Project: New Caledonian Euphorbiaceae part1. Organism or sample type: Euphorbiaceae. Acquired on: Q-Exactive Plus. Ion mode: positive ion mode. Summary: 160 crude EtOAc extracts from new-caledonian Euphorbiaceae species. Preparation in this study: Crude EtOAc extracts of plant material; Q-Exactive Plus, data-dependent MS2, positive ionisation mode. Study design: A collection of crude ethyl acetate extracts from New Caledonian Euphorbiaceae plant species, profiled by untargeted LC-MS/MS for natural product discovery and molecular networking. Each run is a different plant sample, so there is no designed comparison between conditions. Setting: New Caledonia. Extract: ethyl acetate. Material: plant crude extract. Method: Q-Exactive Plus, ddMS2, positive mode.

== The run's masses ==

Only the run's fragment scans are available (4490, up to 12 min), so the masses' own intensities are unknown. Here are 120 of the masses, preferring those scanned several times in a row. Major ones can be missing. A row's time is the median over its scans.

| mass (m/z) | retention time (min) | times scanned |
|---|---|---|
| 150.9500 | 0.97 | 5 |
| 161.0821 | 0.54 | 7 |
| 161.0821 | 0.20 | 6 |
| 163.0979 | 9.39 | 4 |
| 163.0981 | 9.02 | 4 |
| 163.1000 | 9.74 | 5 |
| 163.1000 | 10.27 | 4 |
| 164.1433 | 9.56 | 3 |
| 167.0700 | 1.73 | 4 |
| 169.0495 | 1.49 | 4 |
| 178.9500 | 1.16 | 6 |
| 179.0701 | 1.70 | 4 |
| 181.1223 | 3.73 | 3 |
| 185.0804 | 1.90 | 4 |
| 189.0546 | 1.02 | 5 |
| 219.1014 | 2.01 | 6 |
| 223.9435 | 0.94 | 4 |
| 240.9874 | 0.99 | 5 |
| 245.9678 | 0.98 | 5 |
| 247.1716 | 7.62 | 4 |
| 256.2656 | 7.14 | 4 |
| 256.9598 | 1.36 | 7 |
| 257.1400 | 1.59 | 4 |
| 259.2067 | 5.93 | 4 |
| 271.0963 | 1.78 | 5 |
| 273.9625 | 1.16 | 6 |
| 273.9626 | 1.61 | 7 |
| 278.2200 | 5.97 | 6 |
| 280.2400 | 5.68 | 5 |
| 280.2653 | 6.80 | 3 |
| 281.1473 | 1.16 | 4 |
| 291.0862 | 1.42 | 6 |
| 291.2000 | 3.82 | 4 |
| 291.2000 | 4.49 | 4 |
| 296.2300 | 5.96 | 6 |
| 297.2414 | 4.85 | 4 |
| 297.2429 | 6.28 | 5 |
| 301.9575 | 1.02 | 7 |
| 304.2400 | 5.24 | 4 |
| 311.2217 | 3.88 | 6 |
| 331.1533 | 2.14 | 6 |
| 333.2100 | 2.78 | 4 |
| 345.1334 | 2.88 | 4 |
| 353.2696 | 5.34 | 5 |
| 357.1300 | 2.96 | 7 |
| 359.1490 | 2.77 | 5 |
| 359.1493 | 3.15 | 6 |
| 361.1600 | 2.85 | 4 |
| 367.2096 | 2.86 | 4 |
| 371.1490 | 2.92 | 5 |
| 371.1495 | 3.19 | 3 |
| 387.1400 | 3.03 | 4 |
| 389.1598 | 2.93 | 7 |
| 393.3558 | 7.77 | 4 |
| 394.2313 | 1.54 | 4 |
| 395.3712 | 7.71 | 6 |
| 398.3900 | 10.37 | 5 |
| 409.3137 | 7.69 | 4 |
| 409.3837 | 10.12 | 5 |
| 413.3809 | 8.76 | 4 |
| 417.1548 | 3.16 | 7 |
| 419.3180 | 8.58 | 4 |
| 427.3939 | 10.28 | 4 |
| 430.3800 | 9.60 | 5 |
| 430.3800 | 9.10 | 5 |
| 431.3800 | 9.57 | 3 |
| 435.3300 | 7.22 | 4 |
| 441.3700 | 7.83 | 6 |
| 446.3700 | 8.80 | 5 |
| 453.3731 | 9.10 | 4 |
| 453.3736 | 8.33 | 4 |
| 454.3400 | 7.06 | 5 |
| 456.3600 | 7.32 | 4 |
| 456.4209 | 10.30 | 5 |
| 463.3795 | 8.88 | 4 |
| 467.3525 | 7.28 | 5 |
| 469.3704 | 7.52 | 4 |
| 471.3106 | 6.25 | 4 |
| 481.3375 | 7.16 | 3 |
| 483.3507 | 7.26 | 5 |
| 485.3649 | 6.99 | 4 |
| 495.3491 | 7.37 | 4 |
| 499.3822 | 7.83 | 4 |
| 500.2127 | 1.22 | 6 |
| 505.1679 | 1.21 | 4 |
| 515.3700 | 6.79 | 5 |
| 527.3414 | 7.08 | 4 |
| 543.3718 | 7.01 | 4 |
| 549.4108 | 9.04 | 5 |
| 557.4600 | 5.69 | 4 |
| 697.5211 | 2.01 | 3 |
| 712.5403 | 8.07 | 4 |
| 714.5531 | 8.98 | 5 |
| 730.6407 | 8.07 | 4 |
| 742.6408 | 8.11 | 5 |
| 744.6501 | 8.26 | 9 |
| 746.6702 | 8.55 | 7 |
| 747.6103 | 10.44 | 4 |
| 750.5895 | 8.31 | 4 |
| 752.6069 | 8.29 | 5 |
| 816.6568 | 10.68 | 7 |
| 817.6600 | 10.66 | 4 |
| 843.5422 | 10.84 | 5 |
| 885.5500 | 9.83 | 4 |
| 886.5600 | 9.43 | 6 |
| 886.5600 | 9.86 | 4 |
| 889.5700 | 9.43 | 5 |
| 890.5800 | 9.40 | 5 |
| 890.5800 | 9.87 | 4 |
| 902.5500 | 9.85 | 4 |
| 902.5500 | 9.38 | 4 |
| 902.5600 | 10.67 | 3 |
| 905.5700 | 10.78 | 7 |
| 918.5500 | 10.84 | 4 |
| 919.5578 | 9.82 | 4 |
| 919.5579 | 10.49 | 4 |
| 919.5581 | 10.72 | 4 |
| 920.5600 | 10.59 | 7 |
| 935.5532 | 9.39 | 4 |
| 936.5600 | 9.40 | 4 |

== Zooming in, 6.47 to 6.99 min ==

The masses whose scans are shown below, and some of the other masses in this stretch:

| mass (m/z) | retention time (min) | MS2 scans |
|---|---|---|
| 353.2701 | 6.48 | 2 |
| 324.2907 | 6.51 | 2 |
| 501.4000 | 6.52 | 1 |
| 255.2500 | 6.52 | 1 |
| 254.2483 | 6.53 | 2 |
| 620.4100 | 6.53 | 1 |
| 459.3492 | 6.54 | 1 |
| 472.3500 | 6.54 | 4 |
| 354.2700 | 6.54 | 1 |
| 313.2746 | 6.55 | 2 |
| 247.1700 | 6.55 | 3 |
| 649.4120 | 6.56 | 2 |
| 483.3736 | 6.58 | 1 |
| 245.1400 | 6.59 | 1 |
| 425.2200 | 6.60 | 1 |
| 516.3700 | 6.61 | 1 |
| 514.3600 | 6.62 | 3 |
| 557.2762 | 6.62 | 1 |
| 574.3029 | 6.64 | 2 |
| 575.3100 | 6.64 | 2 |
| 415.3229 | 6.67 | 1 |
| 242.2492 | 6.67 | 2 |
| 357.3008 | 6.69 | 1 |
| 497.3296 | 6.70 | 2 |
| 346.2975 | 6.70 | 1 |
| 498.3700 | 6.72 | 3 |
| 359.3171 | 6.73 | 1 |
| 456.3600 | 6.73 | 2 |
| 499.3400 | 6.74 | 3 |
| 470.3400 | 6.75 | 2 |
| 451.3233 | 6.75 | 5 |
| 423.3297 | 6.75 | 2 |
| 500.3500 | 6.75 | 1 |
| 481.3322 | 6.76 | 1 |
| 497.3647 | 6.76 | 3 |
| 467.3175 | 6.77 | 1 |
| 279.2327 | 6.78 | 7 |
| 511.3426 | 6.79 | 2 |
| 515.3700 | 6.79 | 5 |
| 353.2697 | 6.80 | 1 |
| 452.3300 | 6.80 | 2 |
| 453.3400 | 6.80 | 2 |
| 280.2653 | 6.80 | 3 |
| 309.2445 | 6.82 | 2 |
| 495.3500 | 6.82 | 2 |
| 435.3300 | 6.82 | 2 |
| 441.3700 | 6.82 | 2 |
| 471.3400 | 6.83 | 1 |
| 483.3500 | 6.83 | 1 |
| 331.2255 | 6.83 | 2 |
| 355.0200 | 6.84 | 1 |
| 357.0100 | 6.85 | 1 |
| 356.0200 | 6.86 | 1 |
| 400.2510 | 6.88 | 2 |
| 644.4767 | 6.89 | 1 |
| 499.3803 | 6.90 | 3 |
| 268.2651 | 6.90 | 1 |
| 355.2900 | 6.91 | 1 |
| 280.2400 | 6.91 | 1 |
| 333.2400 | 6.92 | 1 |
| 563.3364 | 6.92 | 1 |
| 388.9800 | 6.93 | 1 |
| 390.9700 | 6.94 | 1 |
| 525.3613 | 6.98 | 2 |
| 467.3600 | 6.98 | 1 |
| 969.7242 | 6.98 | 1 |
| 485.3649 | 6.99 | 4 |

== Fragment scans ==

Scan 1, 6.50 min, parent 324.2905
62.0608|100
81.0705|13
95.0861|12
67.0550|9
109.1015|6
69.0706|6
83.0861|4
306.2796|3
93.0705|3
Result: NAE 18:2, C20H37NO2, [M+H]+ (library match). Double-bond position and branching are not determined.
Fragment ions: m/z 62.0608 C2H8NO+ | m/z 67.0550 C5H7+ | m/z 69.0706 C5H9+ | m/z 81.0705 C6H9+ | m/z 83.0861 C6H11+ | m/z 93.0705 C7H9+ | m/z 95.0861 C7H11+ | m/z 109.1015 C8H13+ | m/z 306.2796 C20H36NO+ (H2O lost)

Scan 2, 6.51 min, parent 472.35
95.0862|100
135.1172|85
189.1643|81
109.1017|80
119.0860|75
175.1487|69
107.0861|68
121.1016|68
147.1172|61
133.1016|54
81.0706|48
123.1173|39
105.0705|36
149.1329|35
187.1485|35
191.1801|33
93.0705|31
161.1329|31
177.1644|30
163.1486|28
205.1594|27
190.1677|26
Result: The ion is C30H47O4+. What was isolated is the M+1 isotope of that ion. (p = 0.95)

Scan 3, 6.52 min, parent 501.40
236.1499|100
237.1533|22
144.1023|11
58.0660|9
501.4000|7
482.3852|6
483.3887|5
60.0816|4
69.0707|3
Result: Small ions: 58.0660 C3H8N+.

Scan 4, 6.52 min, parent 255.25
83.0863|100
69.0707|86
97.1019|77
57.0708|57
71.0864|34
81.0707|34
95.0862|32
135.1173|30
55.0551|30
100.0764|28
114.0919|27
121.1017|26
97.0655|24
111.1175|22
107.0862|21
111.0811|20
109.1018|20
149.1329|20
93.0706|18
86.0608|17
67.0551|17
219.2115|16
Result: Small ions: 55.0551 C4H7+.

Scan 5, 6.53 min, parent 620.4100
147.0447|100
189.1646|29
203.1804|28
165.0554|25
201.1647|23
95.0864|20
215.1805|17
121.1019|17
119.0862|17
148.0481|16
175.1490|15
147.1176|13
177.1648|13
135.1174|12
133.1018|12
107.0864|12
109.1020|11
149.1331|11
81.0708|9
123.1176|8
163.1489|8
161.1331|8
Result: Small ions: 163.1489 C12H19+, 161.1331 C12H17+, 149.1331 C11H17+, 119.0862 C9H11+, 109.1020 C8H13+, 107.0864 C8H11+, 95.0864 C7H11+, 81.0708 C6H9+.

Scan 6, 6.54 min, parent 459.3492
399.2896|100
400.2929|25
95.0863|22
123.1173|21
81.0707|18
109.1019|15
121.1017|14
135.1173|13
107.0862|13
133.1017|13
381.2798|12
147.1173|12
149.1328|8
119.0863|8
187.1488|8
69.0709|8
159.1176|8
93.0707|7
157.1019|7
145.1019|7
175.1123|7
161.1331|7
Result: Small ions: 161.1331 C12H17+, 157.1019 C12H13+, 149.1328 C11H17+, 119.0863 C9H11+, 109.1019 C8H13+, 107.0862 C8H11+, 95.0863 C7H11+, 93.0707 C7H9+, 81.0707 C6H9+, 69.0709 C5H9+.

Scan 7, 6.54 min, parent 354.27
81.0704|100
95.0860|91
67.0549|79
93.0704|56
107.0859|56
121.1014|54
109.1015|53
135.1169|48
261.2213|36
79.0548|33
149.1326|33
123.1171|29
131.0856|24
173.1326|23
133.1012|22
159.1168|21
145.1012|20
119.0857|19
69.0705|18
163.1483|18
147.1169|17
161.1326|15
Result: Small ions: 163.1483 C12H19+, 149.1326 C11H17+, 131.0856 C10H11+, 119.0857 C9H11+, 109.1015 C8H13+, 107.0859 C8H11+, 95.0860 C7H11+, 93.0704 C7H9+, 81.0704 C6H9+, 79.0548 C6H7+, 69.0705 C5H9+, 67.0549 C5H7+.

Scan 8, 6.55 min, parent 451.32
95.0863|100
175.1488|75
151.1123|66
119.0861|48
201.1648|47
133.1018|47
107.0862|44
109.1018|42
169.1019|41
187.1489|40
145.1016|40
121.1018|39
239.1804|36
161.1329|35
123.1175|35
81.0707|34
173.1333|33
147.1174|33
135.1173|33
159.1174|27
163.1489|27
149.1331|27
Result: Formula C30H42O3 ([M+H]+), rings plus double bonds: 10. No structure assigned.
Fragment ions: m/z 81.0707 C6H9+ | m/z 95.0863 C7H11+ | m/z 107.0862 C8H11+ | m/z 109.1018 C8H13+ | m/z 119.0861 C9H11+ | m/z 149.1331 C11H17+ | m/z 151.1123 C10H15O+ | m/z 161.1329 C12H17+ | m/z 163.1489 C12H19+ | m/z 169.1019 C13H13+ | m/z 173.1333 C13H17+ | m/z 175.1488 C13H19+ | m/z 187.1489 C14H19+ | m/z 201.1648 C15H21+ | m/z 239.1804 C18H23+

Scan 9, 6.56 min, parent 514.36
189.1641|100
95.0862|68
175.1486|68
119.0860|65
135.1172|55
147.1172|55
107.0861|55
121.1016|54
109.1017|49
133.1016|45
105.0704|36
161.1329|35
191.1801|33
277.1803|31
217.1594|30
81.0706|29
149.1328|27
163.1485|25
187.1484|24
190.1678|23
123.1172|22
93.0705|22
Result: The ion is C32H49O5+. What was isolated is the M+1 isotope of that ion. (p = 0.90)

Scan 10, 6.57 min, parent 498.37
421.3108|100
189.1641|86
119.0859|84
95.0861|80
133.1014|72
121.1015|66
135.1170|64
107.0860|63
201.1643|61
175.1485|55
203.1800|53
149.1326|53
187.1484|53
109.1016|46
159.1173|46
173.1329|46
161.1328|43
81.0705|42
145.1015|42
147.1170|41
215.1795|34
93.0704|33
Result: Tentative composition C32H49O4+. What was isolated is the M+1 isotope of that ion. (p = 0.54)

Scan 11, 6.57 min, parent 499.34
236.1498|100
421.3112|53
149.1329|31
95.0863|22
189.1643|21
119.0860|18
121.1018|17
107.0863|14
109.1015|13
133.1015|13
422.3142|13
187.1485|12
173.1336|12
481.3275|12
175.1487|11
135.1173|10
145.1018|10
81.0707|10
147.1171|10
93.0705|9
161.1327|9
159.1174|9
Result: Small ions: 173.1336 C13H17+, 161.1327 C12H17+, 149.1329 C11H17+, 119.0860 C9H11+, 109.1015 C8H13+, 107.0863 C8H11+, 95.0863 C7H11+, 93.0705 C7H9+, 81.0707 C6H9+.

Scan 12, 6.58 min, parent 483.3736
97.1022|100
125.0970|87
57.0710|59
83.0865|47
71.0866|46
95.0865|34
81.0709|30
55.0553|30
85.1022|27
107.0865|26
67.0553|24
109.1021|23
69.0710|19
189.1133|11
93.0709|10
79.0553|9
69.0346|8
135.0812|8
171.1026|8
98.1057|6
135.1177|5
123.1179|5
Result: Small ions: 109.1021 C8H13+, 107.0865 C8H11+, 97.1022 C7H13+, 95.0865 C7H11+, 93.0709 C7H9+, 85.1022 C6H13+, 83.0865 C6H11+, 81.0709 C6H9+, 79.0553 C6H7+, 71.0866 C5H11+, 69.0710 C5H9+, 69.0346 C4H5O+, 67.0553 C5H7+, 57.0710 C4H9+, 55.0553 C4H7+.

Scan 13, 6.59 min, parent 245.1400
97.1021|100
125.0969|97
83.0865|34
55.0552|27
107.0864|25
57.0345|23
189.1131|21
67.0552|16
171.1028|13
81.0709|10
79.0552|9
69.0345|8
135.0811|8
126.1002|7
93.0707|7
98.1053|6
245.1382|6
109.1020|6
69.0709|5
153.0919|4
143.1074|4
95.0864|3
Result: Small ions: 109.1020 C8H13+, 107.0864 C8H11+, 97.1021 C7H13+, 93.0707 C7H9+, 83.0865 C6H11+, 81.0709 C6H9+, 79.0552 C6H7+, 69.0345 C4H5O+, 67.0552 C5H7+, 57.0345 C3H5O+, 55.0552 C4H7+.

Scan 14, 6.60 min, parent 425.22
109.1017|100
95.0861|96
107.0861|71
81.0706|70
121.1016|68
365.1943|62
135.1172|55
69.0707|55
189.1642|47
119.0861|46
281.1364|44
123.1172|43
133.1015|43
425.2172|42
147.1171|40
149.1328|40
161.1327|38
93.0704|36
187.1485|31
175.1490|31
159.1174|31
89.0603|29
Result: Small ions: 161.1327 C12H17+, 149.1328 C11H17+, 119.0861 C9H11+, 109.1017 C8H13+, 107.0861 C8H11+, 95.0861 C7H11+, 93.0704 C7H9+, 89.0603 C4H9O2+, 81.0706 C6H9+, 69.0707 C5H9+. Possible markers: 89.0603 (polyethylene glycol unit).

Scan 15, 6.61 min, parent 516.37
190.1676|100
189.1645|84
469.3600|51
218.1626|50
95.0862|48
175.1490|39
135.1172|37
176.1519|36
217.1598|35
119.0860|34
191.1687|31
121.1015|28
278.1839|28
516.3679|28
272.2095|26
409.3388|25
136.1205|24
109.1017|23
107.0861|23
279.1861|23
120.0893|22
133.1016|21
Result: Small ions: 119.0860 C9H11+, 109.1017 C8H13+, 107.0861 C8H11+, 95.0862 C7H11+.

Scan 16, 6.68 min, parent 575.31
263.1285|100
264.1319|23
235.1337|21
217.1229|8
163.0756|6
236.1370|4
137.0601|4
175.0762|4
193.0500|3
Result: Tentative composition C31H44NO9+. What was isolated is the M+1 isotope of that ion. (p = 0.72)

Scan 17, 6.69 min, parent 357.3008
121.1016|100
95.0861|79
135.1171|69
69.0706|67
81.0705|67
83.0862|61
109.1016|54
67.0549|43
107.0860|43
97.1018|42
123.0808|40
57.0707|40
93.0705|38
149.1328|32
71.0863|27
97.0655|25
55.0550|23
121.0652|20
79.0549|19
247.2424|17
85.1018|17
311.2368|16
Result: MG 18:1, C21H40O4, [M+H]+ (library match). Double-bond position and branching are not determined.
Fragment ions: m/z 55.0550 C4H7+ | m/z 57.0707 C4H9+ | m/z 67.0549 C5H7+ | m/z 69.0706 C5H9+ | m/z 71.0863 C5H11+ | m/z 79.0549 C6H7+ | m/z 81.0705 C6H9+ | m/z 83.0862 C6H11+ | m/z 85.1018 C6H13+ | m/z 93.0705 C7H9+ | m/z 95.0861 C7H11+ | m/z 97.0655 C6H9O+ | m/z 97.1018 C7H13+ | m/z 107.0860 C8H11+ | m/z 109.1016 C8H13+ | m/z 149.1328 C11H17+ | m/z 247.2424 C18H31+

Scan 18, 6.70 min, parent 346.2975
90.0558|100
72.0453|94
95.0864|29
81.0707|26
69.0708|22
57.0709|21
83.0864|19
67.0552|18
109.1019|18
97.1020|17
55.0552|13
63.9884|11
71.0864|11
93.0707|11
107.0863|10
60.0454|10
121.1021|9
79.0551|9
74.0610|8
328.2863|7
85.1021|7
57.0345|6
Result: Small ions: 109.1019 C8H13+, 107.0863 C8H11+, 97.1020 C7H13+, 95.0864 C7H11+, 93.0707 C7H9+, 90.0558 C3H8NO2+, 85.1021 C6H13+, 83.0864 C6H11+, 81.0707 C6H9+, 79.0551 C6H7+, 74.0610 C3H8NO+, 72.0453 C3H6NO+, 71.0864 C5H11+, 69.0708 C5H9+, 67.0552 C5H7+, 60.0454 C2H6NO+, 57.0709 C4H9+, 57.0345 C3H5O+, 55.0552 C4H7+.

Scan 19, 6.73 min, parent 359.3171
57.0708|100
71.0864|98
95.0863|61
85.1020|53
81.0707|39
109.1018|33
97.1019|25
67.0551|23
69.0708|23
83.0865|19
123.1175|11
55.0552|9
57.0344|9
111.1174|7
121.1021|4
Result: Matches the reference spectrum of MG 18:0: C21H42O4, ion [M+H]+. Branching and the place of the chain on the backbone are not determined.
Fragment ions: m/z 55.0552 C4H7+ | m/z 57.0344 C3H5O+ | m/z 57.0708 C4H9+ | m/z 67.0551 C5H7+ | m/z 69.0708 C5H9+ | m/z 71.0864 C5H11+ | m/z 81.0707 C6H9+ | m/z 83.0865 C6H11+ | m/z 85.1020 C6H13+ | m/z 95.0863 C7H11+ | m/z 97.1019 C7H13+ | m/z 109.1018 C8H13+ | m/z 111.1174 C8H15+

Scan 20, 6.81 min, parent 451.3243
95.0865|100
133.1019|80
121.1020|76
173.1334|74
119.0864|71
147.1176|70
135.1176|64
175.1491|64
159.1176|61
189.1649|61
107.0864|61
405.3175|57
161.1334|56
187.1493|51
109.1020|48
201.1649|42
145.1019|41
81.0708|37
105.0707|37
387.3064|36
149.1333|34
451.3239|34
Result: Formula only (level 4): C30H42O3, [M+H]+.
Fragment ions: m/z 81.0708 C6H9+ | m/z 95.0865 C7H11+ | m/z 105.0707 C8H9+ | m/z 107.0864 C8H11+ | m/z 109.1020 C8H13+ | m/z 119.0864 C9H11+ | m/z 149.1333 C11H17+ | m/z 161.1334 C12H17+ | m/z 173.1334 C13H17+ | m/z 175.1491 C13H19+ | m/z 187.1493 C14H19+ | m/z 189.1649 C14H21+ | m/z 201.1649 C15H21+ | m/z 387.3064 C29H39+ (CH2O2 + H2O lost) | m/z 405.3175 C29H41O+ (CH2O2 lost) | m/z 451.3239 C30H43O3+ (precursor)

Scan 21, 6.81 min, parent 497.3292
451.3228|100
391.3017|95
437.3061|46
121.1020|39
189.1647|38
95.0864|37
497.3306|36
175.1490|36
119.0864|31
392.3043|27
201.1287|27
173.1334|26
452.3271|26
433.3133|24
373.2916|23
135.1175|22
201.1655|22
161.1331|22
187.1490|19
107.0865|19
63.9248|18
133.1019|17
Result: Small ions: 173.1334 C13H17+, 161.1331 C12H17+, 119.0864 C9H11+, 107.0865 C8H11+, 95.0864 C7H11+.

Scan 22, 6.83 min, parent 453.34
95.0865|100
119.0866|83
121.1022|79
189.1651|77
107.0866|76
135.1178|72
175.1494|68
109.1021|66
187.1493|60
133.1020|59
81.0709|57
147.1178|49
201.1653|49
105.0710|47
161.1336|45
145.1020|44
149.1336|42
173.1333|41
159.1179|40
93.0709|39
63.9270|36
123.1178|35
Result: enoxolone, C30H46O4, [M+H-H2O]+, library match (level 2). SMILES CC1(C(=O)O)CCC2(C)CCC3(C)C(=CC(=O)C4C5(C)CCC(O)C(C)(C)C5CCC43C)C2C1 Stereochemistry is not determined.
Fragment ions: m/z 81.0709 C6H9+ | m/z 93.0709 C7H9+ | m/z 95.0865 C7H11+ | m/z 105.0710 C8H9+ | m/z 107.0866 C8H11+ | m/z 109.1021 C8H13+ | m/z 119.0866 C9H11+ | m/z 149.1336 C11H17+ | m/z 161.1336 C12H17+ | m/z 173.1333 C13H17+ | m/z 175.1494 C13H19+ | m/z 187.1493 C14H19+ | m/z 189.1651 C14H21+ | m/z 201.1653 C15H21+

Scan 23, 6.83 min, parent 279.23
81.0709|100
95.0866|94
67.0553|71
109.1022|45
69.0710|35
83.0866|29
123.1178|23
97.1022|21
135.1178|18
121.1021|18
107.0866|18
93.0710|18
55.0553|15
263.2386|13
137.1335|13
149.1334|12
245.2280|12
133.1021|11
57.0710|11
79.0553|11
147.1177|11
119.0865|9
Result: Lipid FA 18:2;O (C18H32O3, [M+H-H2O]+), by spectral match.
Fragment ions: m/z 55.0553 C4H7+ | m/z 57.0710 C4H9+ | m/z 67.0553 C5H7+ | m/z 69.0710 C5H9+ | m/z 79.0553 C6H7+ | m/z 81.0709 C6H9+ | m/z 83.0866 C6H11+ | m/z 93.0710 C7H9+ | m/z 95.0866 C7H11+ | m/z 97.1022 C7H13+ | m/z 107.0866 C8H11+ | m/z 109.1022 C8H13+ | m/z 119.0865 C9H11+ | m/z 137.1335 C10H17+ | m/z 149.1334 C11H17+

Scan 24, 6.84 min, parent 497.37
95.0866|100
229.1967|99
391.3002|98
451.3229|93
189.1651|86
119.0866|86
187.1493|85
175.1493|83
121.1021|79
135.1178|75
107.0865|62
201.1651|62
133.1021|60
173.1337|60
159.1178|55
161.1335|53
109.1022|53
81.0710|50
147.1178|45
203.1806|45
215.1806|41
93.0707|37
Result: Small ions: 173.1337 C13H17+, 161.1335 C12H17+, 119.0866 C9H11+, 109.1022 C8H13+, 107.0865 C8H11+, 95.0866 C7H11+, 93.0707 C7H9+, 81.0710 C6H9+.

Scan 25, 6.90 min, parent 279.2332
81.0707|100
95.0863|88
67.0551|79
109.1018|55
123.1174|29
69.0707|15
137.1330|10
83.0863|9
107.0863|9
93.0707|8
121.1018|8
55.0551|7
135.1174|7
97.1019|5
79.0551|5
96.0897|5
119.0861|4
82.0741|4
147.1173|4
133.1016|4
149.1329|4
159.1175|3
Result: FA 18:2;O, C18H32O3, [M+H-H2O]+ (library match).
Fragment ions: m/z 55.0551 C4H7+ | m/z 67.0551 C5H7+ | m/z 69.0707 C5H9+ | m/z 79.0551 C6H7+ | m/z 81.0707 C6H9+ | m/z 83.0863 C6H11+ | m/z 93.0707 C7H9+ | m/z 95.0863 C7H11+ | m/z 97.1019 C7H13+ | m/z 107.0863 C8H11+ | m/z 109.1018 C8H13+ | m/z 119.0861 C9H11+ | m/z 137.1330 C10H17+ | m/z 149.1329 C11H17+

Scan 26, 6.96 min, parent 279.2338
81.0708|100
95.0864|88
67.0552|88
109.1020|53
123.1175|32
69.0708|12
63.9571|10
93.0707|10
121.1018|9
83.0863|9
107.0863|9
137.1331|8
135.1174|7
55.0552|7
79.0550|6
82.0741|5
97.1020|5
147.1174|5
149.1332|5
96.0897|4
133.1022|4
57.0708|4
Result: Lipid FA 18:2;O (C18H32O3, [M+H-H2O]+), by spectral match.
Fragment ions: m/z 55.0552 C4H7+ | m/z 57.0708 C4H9+ | m/z 67.0552 C5H7+ | m/z 69.0708 C5H9+ | m/z 79.0550 C6H7+ | m/z 81.0708 C6H9+ | m/z 83.0863 C6H11+ | m/z 93.0707 C7H9+ | m/z 95.0864 C7H11+ | m/z 97.1020 C7H13+ | m/z 107.0863 C8H11+ | m/z 109.1020 C8H13+ | m/z 137.1331 C10H17+ | m/z 149.1332 C11H17+

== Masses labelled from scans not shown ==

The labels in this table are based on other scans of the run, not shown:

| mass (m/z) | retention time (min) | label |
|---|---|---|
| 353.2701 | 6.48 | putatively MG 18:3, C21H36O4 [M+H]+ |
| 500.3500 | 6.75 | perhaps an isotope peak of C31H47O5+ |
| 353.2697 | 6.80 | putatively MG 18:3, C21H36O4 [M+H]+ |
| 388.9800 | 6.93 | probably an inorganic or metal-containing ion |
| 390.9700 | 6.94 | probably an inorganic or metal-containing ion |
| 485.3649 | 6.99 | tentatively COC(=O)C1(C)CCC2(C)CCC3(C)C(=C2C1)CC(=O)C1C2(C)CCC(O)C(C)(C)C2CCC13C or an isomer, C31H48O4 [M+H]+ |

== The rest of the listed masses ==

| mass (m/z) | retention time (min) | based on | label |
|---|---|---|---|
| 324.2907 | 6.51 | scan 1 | putatively NAE 18:2, C20H37NO2 [M+H]+ |
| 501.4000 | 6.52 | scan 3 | unassigned |
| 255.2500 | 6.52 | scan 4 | unassigned |
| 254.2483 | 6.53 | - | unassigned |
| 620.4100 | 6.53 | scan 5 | unassigned |
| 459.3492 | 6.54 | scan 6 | unassigned |
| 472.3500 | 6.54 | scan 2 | perhaps an isotope peak of C30H47O4+ |
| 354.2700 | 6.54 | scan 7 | unassigned |
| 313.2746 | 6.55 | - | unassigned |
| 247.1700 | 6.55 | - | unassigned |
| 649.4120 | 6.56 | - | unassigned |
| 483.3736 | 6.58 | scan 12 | unassigned |
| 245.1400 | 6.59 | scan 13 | unassigned |
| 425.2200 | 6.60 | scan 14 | unassigned |
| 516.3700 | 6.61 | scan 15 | unassigned |
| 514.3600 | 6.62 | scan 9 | perhaps an isotope peak of C32H49O5+ |
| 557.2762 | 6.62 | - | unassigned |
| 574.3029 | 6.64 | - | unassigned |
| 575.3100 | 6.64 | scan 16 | perhaps an isotope peak of C31H44NO9+ |
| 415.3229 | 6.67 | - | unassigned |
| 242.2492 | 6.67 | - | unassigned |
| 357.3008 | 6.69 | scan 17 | putatively MG 18:1, C21H40O4 [M+H]+ |
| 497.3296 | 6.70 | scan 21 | unassigned |
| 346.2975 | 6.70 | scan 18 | unassigned |
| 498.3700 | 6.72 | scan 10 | perhaps an isotope peak of C32H49O4+ |
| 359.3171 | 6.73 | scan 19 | putatively MG 18:0, C21H42O4 [M+H]+ |
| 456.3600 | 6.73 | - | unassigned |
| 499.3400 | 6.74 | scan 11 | unassigned |
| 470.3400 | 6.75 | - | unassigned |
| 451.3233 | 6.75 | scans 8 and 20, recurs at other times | probably C30H42O3 [M+H]+ (perhaps background, or a peak's tail) |
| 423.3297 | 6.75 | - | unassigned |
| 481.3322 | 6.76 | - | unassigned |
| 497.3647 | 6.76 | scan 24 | unassigned |
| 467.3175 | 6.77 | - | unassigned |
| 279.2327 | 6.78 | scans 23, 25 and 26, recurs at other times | putatively FA 18:2;O, C18H32O3 [M+H-H2O]+ (perhaps background, or a peak's tail) |
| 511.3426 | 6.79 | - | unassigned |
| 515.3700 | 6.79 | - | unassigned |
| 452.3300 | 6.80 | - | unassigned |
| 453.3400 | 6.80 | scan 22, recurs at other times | putatively enoxolone, C30H46O4 [M+H-H2O]+ (perhaps background, or a peak's tail) |
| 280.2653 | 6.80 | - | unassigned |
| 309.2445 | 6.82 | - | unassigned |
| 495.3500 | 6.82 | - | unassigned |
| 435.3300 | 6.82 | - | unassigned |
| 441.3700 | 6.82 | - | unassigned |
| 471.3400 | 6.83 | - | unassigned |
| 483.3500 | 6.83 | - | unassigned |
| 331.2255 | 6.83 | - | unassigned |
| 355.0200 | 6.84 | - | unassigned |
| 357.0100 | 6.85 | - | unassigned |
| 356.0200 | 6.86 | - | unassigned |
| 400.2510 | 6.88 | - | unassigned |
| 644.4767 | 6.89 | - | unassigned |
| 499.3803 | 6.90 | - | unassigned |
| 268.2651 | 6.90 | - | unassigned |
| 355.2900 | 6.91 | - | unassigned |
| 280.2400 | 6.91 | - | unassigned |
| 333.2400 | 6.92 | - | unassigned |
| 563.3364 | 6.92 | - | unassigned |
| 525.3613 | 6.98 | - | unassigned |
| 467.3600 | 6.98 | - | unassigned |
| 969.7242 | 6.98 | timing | probably [2M+H]+ of the molecule that gives 485.3649 (C31H48O4) |

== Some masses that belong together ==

- At 6.99 min, 2 masses probably come from one molecule, tentatively COC(=O)C1(C)CCC2(C)CCC3(C)C(=C2C1)CC(=O)C1C2(C)CCC(O)C(C)(C)C2CCC13C or an isomer (C31H48O4): 485.3649 [M+H]+ and 969.7242 [2M+H]+.